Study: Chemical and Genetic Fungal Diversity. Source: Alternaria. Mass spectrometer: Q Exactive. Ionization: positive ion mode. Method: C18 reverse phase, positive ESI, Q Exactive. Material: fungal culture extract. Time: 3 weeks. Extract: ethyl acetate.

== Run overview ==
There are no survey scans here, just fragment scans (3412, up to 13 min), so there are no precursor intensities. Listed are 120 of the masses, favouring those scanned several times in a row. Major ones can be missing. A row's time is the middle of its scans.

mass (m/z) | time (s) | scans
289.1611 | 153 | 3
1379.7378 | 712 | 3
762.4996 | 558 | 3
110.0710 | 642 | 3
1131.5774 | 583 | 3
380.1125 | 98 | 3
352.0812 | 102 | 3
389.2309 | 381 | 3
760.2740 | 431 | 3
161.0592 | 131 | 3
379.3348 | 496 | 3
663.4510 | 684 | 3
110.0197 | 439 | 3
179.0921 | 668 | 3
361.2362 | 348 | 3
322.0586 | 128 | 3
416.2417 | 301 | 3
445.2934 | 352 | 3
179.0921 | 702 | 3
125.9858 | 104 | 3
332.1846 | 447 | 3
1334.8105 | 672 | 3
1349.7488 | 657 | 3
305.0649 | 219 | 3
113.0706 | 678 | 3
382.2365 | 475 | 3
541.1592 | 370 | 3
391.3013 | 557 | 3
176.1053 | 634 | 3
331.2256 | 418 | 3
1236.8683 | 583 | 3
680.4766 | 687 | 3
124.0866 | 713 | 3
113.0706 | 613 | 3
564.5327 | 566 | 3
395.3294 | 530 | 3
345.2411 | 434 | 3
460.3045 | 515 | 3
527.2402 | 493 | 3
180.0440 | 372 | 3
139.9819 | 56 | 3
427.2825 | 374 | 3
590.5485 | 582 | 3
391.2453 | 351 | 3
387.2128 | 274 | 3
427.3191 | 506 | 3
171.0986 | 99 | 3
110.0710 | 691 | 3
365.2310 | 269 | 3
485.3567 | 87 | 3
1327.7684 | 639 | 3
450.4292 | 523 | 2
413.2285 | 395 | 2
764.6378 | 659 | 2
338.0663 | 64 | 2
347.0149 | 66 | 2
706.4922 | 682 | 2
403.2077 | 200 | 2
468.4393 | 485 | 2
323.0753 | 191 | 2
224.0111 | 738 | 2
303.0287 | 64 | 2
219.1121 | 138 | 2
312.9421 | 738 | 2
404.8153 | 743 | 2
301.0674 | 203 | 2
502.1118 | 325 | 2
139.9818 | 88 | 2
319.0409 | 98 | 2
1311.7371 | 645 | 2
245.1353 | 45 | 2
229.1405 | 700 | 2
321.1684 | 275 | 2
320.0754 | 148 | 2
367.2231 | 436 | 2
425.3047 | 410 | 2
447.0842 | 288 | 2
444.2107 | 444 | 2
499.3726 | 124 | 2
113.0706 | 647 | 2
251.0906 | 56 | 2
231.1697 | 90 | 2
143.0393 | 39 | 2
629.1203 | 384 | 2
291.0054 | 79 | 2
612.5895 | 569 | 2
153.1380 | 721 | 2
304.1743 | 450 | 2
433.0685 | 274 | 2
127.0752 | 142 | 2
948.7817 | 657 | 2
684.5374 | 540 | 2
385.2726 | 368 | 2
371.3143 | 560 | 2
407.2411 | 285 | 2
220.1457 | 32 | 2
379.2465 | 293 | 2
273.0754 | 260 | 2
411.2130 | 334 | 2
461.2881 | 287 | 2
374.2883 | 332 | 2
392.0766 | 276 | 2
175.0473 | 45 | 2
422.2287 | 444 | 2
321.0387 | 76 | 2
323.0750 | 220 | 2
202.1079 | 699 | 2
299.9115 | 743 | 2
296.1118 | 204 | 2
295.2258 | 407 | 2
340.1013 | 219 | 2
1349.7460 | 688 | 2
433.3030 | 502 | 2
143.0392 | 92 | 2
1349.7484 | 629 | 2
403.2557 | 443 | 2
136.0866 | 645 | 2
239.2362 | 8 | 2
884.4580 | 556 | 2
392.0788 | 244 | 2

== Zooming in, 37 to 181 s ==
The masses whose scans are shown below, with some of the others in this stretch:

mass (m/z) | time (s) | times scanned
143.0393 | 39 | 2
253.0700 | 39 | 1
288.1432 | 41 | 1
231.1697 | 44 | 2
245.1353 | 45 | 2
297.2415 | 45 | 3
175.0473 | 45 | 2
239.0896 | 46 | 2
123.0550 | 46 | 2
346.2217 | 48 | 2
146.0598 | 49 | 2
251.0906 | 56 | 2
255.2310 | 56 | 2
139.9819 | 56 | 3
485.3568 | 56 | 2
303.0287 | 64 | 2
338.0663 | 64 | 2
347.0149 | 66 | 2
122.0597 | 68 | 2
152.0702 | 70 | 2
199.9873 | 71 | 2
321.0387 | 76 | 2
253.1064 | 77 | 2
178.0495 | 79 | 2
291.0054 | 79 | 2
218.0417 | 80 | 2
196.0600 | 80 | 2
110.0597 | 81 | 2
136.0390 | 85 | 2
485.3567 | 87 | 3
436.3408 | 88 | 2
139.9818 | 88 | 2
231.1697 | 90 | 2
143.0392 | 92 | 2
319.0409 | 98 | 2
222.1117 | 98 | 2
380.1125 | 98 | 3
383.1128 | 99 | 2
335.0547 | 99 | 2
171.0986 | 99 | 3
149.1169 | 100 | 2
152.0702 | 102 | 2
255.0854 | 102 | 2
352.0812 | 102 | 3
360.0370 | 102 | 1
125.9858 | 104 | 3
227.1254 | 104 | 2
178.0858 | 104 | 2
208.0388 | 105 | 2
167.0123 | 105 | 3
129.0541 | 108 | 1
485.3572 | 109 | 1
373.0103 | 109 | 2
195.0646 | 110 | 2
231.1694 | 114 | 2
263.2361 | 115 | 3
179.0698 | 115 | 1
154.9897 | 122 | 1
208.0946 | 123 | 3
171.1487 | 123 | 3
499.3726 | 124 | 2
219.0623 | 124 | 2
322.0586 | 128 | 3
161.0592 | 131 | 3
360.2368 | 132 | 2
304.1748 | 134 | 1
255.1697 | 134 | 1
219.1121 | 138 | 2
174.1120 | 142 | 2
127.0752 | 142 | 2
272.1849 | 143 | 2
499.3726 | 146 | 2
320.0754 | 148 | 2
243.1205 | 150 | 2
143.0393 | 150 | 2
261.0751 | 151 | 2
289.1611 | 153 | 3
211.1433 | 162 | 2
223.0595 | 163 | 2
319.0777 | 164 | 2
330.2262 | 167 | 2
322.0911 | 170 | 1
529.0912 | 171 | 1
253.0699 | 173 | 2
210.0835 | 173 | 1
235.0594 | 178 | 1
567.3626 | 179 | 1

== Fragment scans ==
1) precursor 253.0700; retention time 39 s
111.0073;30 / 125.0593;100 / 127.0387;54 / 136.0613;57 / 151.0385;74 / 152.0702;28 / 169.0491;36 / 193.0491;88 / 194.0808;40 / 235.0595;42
Composition C12H13O6+; not identified further.
Assigned peaks: m/z 111.0073 C5H3O3+ | m/z 125.0593 C7H9O2+ | m/z 127.0387 C6H7O3+ | m/z 151.0385 C8H7O3+ | m/z 169.0491 C8H9O4+ | m/z 193.0491 C10H9O4+ | m/z 235.0595 C12H11O5+

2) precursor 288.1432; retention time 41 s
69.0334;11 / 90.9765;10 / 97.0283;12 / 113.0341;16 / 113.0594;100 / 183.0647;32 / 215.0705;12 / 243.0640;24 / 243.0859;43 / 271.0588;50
Ion formula probably C13H22NO6+. Another ion of the same compound would help confirm this.
Assigned peaks: m/z 69.0334 C4H5O+ | m/z 97.0283 C5H5O2+ | m/z 113.0594 C6H9O2+ | m/z 183.0647 C9H11O4+ | m/z 243.0859 C11H15O6+

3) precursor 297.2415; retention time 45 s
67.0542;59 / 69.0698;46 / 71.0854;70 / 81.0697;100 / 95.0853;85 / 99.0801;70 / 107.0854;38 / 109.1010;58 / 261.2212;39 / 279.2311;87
Composition C18H33O3+; not identified further.
Assigned peaks: m/z 67.0542 C5H7+ | m/z 69.0698 C5H9+ | m/z 71.0854 C5H11+ | m/z 81.0697 C6H9+ | m/z 95.0853 C7H11+ | m/z 99.0801 C6H11O+ | m/z 107.0854 C8H11+ | m/z 109.1010 C8H13+ | m/z 261.2212 C18H29O+ | m/z 279.2311 C18H31O2+

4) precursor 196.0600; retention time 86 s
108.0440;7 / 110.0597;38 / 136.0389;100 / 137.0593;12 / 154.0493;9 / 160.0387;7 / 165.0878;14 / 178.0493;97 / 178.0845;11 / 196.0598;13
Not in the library, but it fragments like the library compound (CC(CO)Nc1c(O)cccc1C(=O)O) offset by -16.0313 = -CH4. Likely C9H9NO4, observed as [M+H]+. Treat the relationship as a lead only.
Assigned peaks: m/z 108.0440 C6H6NO+ | m/z 110.0597 C6H8NO+ | m/z 136.0389 C7H6NO2+ | m/z 154.0493 C7H8NO3+ | m/z 160.0387 C9H6NO2+ | m/z 178.0493 C9H8NO3+ | m/z 196.0598 C9H10NO4+ (precursor)

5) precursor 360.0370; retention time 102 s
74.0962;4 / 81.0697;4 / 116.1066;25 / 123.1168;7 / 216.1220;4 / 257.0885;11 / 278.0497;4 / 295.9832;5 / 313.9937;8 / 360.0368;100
Low-mass fragments fit 123.1168 C9H15+, 116.1066 C6H14NO+, 81.0697 C6H9+, 74.0962 C4H12N+. Candidate ion formulas, none certain: C12H17ClNNaO6P+ 0.11. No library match.

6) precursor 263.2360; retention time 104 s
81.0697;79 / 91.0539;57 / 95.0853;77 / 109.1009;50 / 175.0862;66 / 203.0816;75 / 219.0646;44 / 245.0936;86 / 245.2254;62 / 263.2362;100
Composition C18H31O+; not identified further.
Assigned peaks: m/z 81.0697 C6H9+ | m/z 91.0539 C7H7+ | m/z 95.0853 C7H11+ | m/z 109.1009 C8H13+ | m/z 245.2254 C18H29+ | m/z 263.2362 C18H31O+ (precursor)

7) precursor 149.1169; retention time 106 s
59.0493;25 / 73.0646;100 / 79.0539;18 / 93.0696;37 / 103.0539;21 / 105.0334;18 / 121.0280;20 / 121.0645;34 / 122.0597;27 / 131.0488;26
Likely formula C7H16O3 ([M+H]+, ion C7H17O3+).

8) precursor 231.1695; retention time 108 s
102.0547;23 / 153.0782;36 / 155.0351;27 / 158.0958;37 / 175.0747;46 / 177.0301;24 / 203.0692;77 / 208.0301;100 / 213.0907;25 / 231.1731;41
Ion formula probably C11H23N2O3+. A better scan would help confirm this.

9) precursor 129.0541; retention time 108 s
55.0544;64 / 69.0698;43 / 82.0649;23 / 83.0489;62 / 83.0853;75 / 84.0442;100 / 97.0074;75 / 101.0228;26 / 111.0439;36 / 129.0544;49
Losses from the precursor: H2O to 111.0439, C2H4 to 101.0228, CH2O2 to 83.0489, C2H2O3 to 55.0544. Low-mass fragments fit 111.0439 C6H7O2+, 101.0228 C4H5O3+, 84.0442 C4H6NO+, 83.0489 C5H7O+, 69.0698 C5H9+, 55.0544 C4H7+. No confident formula. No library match.

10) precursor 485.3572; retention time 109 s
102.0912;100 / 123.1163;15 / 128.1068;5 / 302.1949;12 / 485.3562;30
[M+H]+ of C26H48N2O6, probably CC1(C)CC(OC(=O)CCC(=O)OC2CC(C)(C)N(CCO)C(C)(C)C2)CC(C)(C)N1CCO. Likely class: Piperidines.
Candidates for C26H48N2O6 [M+H]+, with the chance of each: 72% CC1(C)CC(OC(=O)CCC(=O)OC2CC(C)(C)N(CCO)C(C)(C)C2)CC(C)(C)N1CCO | 4% CCON1C(C)(C)CC(OC(=O)CCC(=O)OC2CC(C)(C)N(OCC)C(C)(C)C2)CC1(C)C | 24% something else
Assigned peaks: m/z 102.0912 C5H12NO+ | m/z 123.1163 C9H15+ | m/z 128.1068 C7H14NO+ | m/z 302.1949 C15H28NO5+ from *OC(=O)CCC(=O)OC1CC(C)(C)N(CCO)C(C)(C)C1 | m/z 485.3562 C26H49N2O6+ (precursor)

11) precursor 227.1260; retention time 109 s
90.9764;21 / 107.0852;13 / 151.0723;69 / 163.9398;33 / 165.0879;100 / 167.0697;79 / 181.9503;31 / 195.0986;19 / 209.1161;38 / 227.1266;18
Ion formula probably C12H19O4+. A better scan would help confirm this. Some main peaks are unassigned, so the spectrum may be mixed.

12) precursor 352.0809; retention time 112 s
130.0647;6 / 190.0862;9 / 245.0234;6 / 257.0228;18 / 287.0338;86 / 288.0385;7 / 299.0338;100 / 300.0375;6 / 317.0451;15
[M+NH4]+ of C13H16Cl2N2O4; best candidate, uncertain: CC(=O)Nc1ccc(C(O)C(CO)NC(=O)C(Cl)Cl)cc1. Likely class: Benzene and substituted derivatives.
Candidates for C13H16Cl2N2O4 [M+NH4]+, with the chance of each: 67% CC(=O)Nc1ccc(C(O)C(CO)NC(=O)C(Cl)Cl)cc1 | 3% CC(=O)Nc1cccc(C(O)C(CO)NC(=O)C(Cl)Cl)c1 (in silico) | 30% something else
Assigned peaks: m/z 130.0647 C9H8N+ | m/z 190.0862 C11H12NO2+ | m/z 245.0234 C10H11Cl2N2O+ | m/z 257.0228 C11H11Cl2N2O+ | m/z 287.0338 C12H13Cl2N2O2+ | m/z 299.0338 C13H13Cl2N2O2+ | m/z 317.0451 C13H15Cl2N2O3+

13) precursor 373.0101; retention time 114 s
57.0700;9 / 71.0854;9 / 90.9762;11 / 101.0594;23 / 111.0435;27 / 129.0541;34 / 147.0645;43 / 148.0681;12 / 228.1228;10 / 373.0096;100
[M+K]+ of C13H16Cl2N2O4; best candidate, uncertain: CC(=O)Nc1ccc(C(O)C(CO)NC(=O)C(Cl)Cl)cc1. Another ion of the same compound would help confirm this.
Assigned peaks: m/z 57.0700 C4H9+ | m/z 71.0854 C5H11+ | m/z 101.0594 C5H9O2+ | m/z 111.0435 C6H7O2+ | m/z 129.0541 C6H9O3+ | m/z 147.0645 C6H11O4+ | m/z 373.0096 C13H16Cl2KN2O4+ (precursor)

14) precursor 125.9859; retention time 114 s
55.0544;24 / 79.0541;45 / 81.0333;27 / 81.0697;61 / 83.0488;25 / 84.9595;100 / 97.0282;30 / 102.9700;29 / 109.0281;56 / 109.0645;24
No confident formula. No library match.

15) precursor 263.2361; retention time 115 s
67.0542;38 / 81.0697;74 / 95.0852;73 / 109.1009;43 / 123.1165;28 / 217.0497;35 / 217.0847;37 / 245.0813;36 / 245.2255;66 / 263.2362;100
Losses from the precursor: H2O to 245.2255. Low-mass fragments fit 123.1165 C9H15+, 109.1009 C8H13+, 95.0852 C7H11+, 81.0697 C6H9+, 67.0542 C5H7+. No confident formula. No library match.

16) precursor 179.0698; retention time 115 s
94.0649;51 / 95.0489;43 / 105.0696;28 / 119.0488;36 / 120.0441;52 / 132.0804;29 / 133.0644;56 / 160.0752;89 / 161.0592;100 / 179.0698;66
Likely formula C10H10O3 ([M+H]+, ion C10H11O3+).

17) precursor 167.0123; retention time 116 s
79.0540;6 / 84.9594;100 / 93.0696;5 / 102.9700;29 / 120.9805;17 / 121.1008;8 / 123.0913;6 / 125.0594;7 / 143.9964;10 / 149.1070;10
Reads as inorganic or metal-containing ion.

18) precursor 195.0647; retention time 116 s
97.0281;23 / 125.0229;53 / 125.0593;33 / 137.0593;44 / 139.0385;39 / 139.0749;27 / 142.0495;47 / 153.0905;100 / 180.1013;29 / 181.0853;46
Likely formula C10H10O4 ([M+H]+, ion C10H11O4+).
Assigned peaks: m/z 97.0281 C5H5O2+ | m/z 125.0229 C6H5O3+ | m/z 125.0593 C7H9O2+ | m/z 137.0593 C8H9O2+ | m/z 139.0385 C7H7O3+ | m/z 139.0749 C8H11O2+

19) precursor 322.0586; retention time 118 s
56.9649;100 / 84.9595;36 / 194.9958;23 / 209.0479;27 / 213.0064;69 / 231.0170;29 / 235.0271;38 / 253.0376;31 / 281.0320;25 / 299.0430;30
Likely calcium adduct ion: CaC13H16NO6+.

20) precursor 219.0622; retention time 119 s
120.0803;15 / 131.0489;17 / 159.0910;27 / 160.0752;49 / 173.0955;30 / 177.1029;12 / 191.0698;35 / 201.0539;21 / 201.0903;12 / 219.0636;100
No confident formula. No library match.

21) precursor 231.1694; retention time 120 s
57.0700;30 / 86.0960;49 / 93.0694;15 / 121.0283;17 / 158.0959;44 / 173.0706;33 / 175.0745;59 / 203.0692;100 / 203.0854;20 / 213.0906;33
Ion formula probably C11H23N2O3+. A better scan would help confirm this.

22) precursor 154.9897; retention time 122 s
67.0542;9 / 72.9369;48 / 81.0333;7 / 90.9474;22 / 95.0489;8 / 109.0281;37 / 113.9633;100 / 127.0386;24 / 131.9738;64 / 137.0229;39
Likely iron adduct ion: FeC4H7N2O+.

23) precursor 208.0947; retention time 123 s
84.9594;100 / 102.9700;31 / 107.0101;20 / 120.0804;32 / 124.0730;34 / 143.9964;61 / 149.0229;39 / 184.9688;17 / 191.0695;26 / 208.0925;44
Low-mass fragments fit 120.0804 C8H10N+. No confident formula. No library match.

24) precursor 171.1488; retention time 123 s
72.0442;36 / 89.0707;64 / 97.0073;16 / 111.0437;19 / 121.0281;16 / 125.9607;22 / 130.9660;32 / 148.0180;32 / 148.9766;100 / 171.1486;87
Ion formula probably C9H19N2O+. Some main peaks are unassigned, so the spectrum may be mixed.

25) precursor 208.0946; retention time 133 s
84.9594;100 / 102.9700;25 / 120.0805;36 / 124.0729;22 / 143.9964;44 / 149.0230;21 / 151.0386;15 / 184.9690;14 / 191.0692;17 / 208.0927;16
Ion formula probably C9H15NNaO3+. The call may need more than this one scan.

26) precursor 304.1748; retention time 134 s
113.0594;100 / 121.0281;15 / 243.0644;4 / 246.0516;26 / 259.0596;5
[M+NH4]+ of C14H22O6; best candidate, uncertain: C=C(C)C(=O)OCCOCCOCCOC(=O)C(=C)C.
Candidates for C14H22O6 [M+NH4]+, with the chance of each: 66% C=C(C)C(=O)OCCOCCOCCOC(=O)C(=C)C | 34% something else
Assigned peaks: m/z 113.0594 C6H9O2+ | m/z 121.0281 C7H5O2+

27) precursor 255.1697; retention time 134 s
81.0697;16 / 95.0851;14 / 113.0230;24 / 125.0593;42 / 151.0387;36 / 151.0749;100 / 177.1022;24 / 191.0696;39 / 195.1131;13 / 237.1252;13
Ion formula probably C13H23N2O3+. A better scan would help confirm this.
Assigned peaks: m/z 81.0697 C6H9+ | m/z 95.0851 C7H11+ | m/z 113.0230 C5H5O3+ | m/z 125.0593 C7H9O2+ | m/z 151.0749 C9H11O2+ | m/z 177.1022 C10H13N2O+ | m/z 195.1131 C10H15N2O2+

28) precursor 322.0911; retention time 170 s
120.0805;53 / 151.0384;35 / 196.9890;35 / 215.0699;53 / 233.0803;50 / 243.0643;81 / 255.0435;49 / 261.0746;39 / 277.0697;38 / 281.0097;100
Composition C15H16NO7+; not identified further.
Assigned peaks: m/z 151.0384 C8H7O3+ | m/z 215.0699 C13H11O3+ | m/z 233.0803 C13H13O4+ | m/z 243.0643 C14H11O4+ | m/z 261.0746 C14H13O5+ | m/z 277.0697 C14H13O6+

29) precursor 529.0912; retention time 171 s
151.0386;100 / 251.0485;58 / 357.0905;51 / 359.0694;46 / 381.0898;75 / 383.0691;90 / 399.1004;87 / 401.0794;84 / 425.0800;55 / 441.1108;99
No confident formula. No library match.

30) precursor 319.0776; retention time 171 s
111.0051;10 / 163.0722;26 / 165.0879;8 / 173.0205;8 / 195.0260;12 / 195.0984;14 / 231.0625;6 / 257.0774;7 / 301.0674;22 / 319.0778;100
Likely formula C14H16O7 ([M+Na]+, ion C14H16NaO7+).
Assigned peaks: m/z 111.0051 C3H4NaO3+ | m/z 163.0722 C8H12NaO2+ | m/z 173.0205 C8H6NaO3+ | m/z 195.0260 C7H8NaO5+ | m/z 231.0625 C11H12NaO4+ | m/z 257.0774 C13H14NaO4+ | m/z 301.0674 C14H14NaO6+ | m/z 319.0778 C14H16NaO7+ (precursor)

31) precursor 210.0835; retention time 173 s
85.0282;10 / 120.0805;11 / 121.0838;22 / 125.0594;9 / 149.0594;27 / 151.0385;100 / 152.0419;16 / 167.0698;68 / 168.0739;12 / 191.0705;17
Low-mass fragments fit 85.0282 C4H5O2+. No confident formula. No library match.

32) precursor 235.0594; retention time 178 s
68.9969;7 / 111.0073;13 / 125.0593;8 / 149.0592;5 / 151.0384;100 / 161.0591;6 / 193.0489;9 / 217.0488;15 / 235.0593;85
Likely formula C12H10O5 ([M+H]+, ion C12H11O5+).
Candidates for C12H10O5 [M+H]+, with the chance of each: 37% 6-(2,4-dihydroxy-6-methylphenyl)-4-hydroxypyran-2-one, Cc1cc(O)cc(O)c1-c1cc(O)cc(=O)o1 | 12% 3-acetyl-4,7-dihydroxy-5-methylchromen-2-one, CC(=O)c1c(O)c2c(C)cc(O)cc2oc1=O | 3% 6-[(3,5-dihydroxyphenyl)methyl]-4-hydroxypyran-2-one, O=c1cc(O)cc(Cc2cc(O)cc(O)c2)o1 | 48% something else
Assigned peaks: m/z 68.9969 C3HO2+ | m/z 111.0073 C5H3O3+ | m/z 149.0592 C9H9O2+ | m/z 151.0384 C8H7O3+ | m/z 161.0591 C10H9O2+ | m/z 193.0489 C10H9O4+ | m/z 217.0488 C12H9O4+ | m/z 235.0593 C12H11O5+ (precursor)

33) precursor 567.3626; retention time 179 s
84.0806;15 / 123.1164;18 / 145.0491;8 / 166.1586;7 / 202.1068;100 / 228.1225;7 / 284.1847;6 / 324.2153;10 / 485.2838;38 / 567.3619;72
Likely formula C30H50N2O8 ([M+H]+, ion C30H51N2O8+).
Assigned peaks: m/z 84.0806 C5H10N+ | m/z 123.1164 C9H15+ | m/z 145.0491 C6H9O4+ | m/z 166.1586 C11H20N+ | m/z 202.1068 C9H16NO4+ | m/z 228.1225 C11H18NO4+ | m/z 284.1847 C15H26NO4+ | m/z 324.2153 C18H30NO4+ | m/z 485.2838 C24H41N2O8+ | m/z 567.3619 C30H51N2O8+ (precursor)

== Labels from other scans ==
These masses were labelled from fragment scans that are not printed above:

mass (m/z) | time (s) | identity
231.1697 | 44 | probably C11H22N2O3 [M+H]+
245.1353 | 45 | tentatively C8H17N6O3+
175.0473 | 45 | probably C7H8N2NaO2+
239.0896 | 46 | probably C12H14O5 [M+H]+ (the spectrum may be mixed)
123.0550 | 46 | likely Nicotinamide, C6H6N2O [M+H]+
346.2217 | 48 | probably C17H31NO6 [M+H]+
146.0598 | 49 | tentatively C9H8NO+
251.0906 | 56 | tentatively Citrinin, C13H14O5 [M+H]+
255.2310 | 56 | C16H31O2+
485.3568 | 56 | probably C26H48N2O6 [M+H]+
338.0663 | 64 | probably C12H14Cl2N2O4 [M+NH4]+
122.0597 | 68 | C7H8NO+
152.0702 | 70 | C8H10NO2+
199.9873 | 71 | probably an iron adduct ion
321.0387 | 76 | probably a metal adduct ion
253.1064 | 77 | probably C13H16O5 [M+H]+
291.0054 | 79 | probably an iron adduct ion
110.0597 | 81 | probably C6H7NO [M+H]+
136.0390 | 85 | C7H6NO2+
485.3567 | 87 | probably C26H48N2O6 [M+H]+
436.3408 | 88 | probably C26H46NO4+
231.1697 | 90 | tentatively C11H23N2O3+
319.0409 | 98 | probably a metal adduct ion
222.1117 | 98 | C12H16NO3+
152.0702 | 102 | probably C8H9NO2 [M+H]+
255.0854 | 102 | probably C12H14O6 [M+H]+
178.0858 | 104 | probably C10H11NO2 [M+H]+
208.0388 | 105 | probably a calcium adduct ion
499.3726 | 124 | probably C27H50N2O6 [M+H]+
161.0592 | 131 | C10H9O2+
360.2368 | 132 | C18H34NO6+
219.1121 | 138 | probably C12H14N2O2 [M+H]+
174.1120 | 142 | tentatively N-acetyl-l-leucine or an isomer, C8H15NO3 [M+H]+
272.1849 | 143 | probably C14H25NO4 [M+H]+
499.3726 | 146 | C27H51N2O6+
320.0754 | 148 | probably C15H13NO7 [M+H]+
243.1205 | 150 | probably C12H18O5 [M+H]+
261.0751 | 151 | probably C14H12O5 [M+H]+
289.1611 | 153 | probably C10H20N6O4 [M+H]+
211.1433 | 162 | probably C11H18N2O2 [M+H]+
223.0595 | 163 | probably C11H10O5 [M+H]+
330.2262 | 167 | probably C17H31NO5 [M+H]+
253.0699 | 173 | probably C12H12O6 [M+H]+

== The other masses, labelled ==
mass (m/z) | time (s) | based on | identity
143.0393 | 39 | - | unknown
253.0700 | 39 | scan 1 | C12H13O6+
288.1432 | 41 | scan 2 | tentatively C13H22NO6+
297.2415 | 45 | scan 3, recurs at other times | C18H33O3+ (perhaps background, or a peak's tail)
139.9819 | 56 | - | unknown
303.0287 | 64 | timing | probably [M+H-H2O]+ of the molecule that gives 338.0663 (C12H14Cl2N2O4)
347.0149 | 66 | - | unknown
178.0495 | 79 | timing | probably [M+H-H2O]+ of the molecule that gives 196.0600 (C9H9NO4)
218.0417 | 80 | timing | probably [M+Na]+ of the molecule that gives 196.0600 (C9H9NO4)
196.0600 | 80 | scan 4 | probably C9H9NO4 [M+H]+
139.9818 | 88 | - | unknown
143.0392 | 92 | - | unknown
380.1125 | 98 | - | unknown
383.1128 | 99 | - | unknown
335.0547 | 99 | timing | probably [M+H]+ of the molecule that gives 352.0812 (tentatively CC(=O)Nc1ccc(C(O)C(CO)NC(=O)C(Cl)Cl)cc1)
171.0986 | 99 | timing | probably [M+Na]+ of the molecule that gives 149.1169 (C7H16O3)
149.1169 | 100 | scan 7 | probably C7H16O3 [M+H]+
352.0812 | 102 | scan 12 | tentatively CC(=O)Nc1ccc(C(O)C(CO)NC(=O)C(Cl)Cl)cc1, C13H16Cl2N2O4 [M+NH4]+
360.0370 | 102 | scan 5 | unknown
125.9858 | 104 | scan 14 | unknown
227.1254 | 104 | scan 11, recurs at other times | tentatively C12H19O4+ (the spectrum may be mixed) (perhaps background, or a peak's tail)
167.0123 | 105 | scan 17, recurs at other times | probably an inorganic or metal-containing ion (perhaps background, or a peak's tail)
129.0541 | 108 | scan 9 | unknown
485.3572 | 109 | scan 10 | likely CC1(C)CC(OC(=O)CCC(=O)OC2CC(C)(C)N(CCO)C(C)(C)C2)CC(C)(C)N1CCO, C26H48N2O6 [M+H]+, usually a lab contaminant
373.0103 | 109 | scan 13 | tentatively CC(=O)Nc1ccc(C(O)C(CO)NC(=O)C(Cl)Cl)cc1, C13H16Cl2N2O4 [M+K]+
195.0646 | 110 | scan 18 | probably C10H10O4 [M+H]+
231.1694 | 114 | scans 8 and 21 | tentatively C11H23N2O3+
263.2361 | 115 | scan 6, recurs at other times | C18H31O+ (perhaps background, or a peak's tail)
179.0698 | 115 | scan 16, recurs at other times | probably C10H10O3 [M+H]+ (perhaps background, or a peak's tail)
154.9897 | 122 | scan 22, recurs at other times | probably an iron adduct ion (perhaps background, or a peak's tail)
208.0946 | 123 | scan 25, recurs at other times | tentatively C9H15NNaO3+ (perhaps background, or a peak's tail)
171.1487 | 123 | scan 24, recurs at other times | tentatively C9H19N2O+ (the spectrum may be mixed) (perhaps background, or a peak's tail)
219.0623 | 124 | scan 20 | unknown
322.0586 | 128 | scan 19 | probably a calcium adduct ion
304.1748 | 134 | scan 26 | tentatively C=C(C)C(=O)OCCOCCOCCOC(=O)C(=C)C, C14H22O6 [M+NH4]+, usually a lab contaminant
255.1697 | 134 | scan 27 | tentatively C13H23N2O3+
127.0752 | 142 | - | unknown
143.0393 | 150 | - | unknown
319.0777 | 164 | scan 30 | probably C14H16O7 [M+Na]+
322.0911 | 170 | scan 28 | C15H16NO7+
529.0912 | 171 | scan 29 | unknown
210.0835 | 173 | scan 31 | unknown
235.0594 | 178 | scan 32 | probably C12H10O5 [M+H]+
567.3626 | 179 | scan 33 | probably C30H50N2O8 [M+H]+

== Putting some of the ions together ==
- At 64 s, 2 masses probably come from one molecule, C12H14Cl2N2O4: 338.0663 [M+NH4]+ and 303.0287 [M+H-H2O]+.
- At 80 s, 3 masses probably come from one molecule, C9H9NO4: 196.0600 [M+H]+, 218.0417 [M+Na]+ and 178.0495 [M+H-H2O]+.
- At 100 s, 2 masses probably come from one molecule, C7H16O3: 149.1169 [M+H]+ and 171.0986 [M+Na]+.
- At 102 s, 2 masses probably come from one molecule, tentatively CC(=O)Nc1ccc(C(O)C(CO)NC(=O)C(Cl)Cl)cc1 (C13H16Cl2N2O4): 352.0812 [M+NH4]+ and 335.0547 [M+H]+.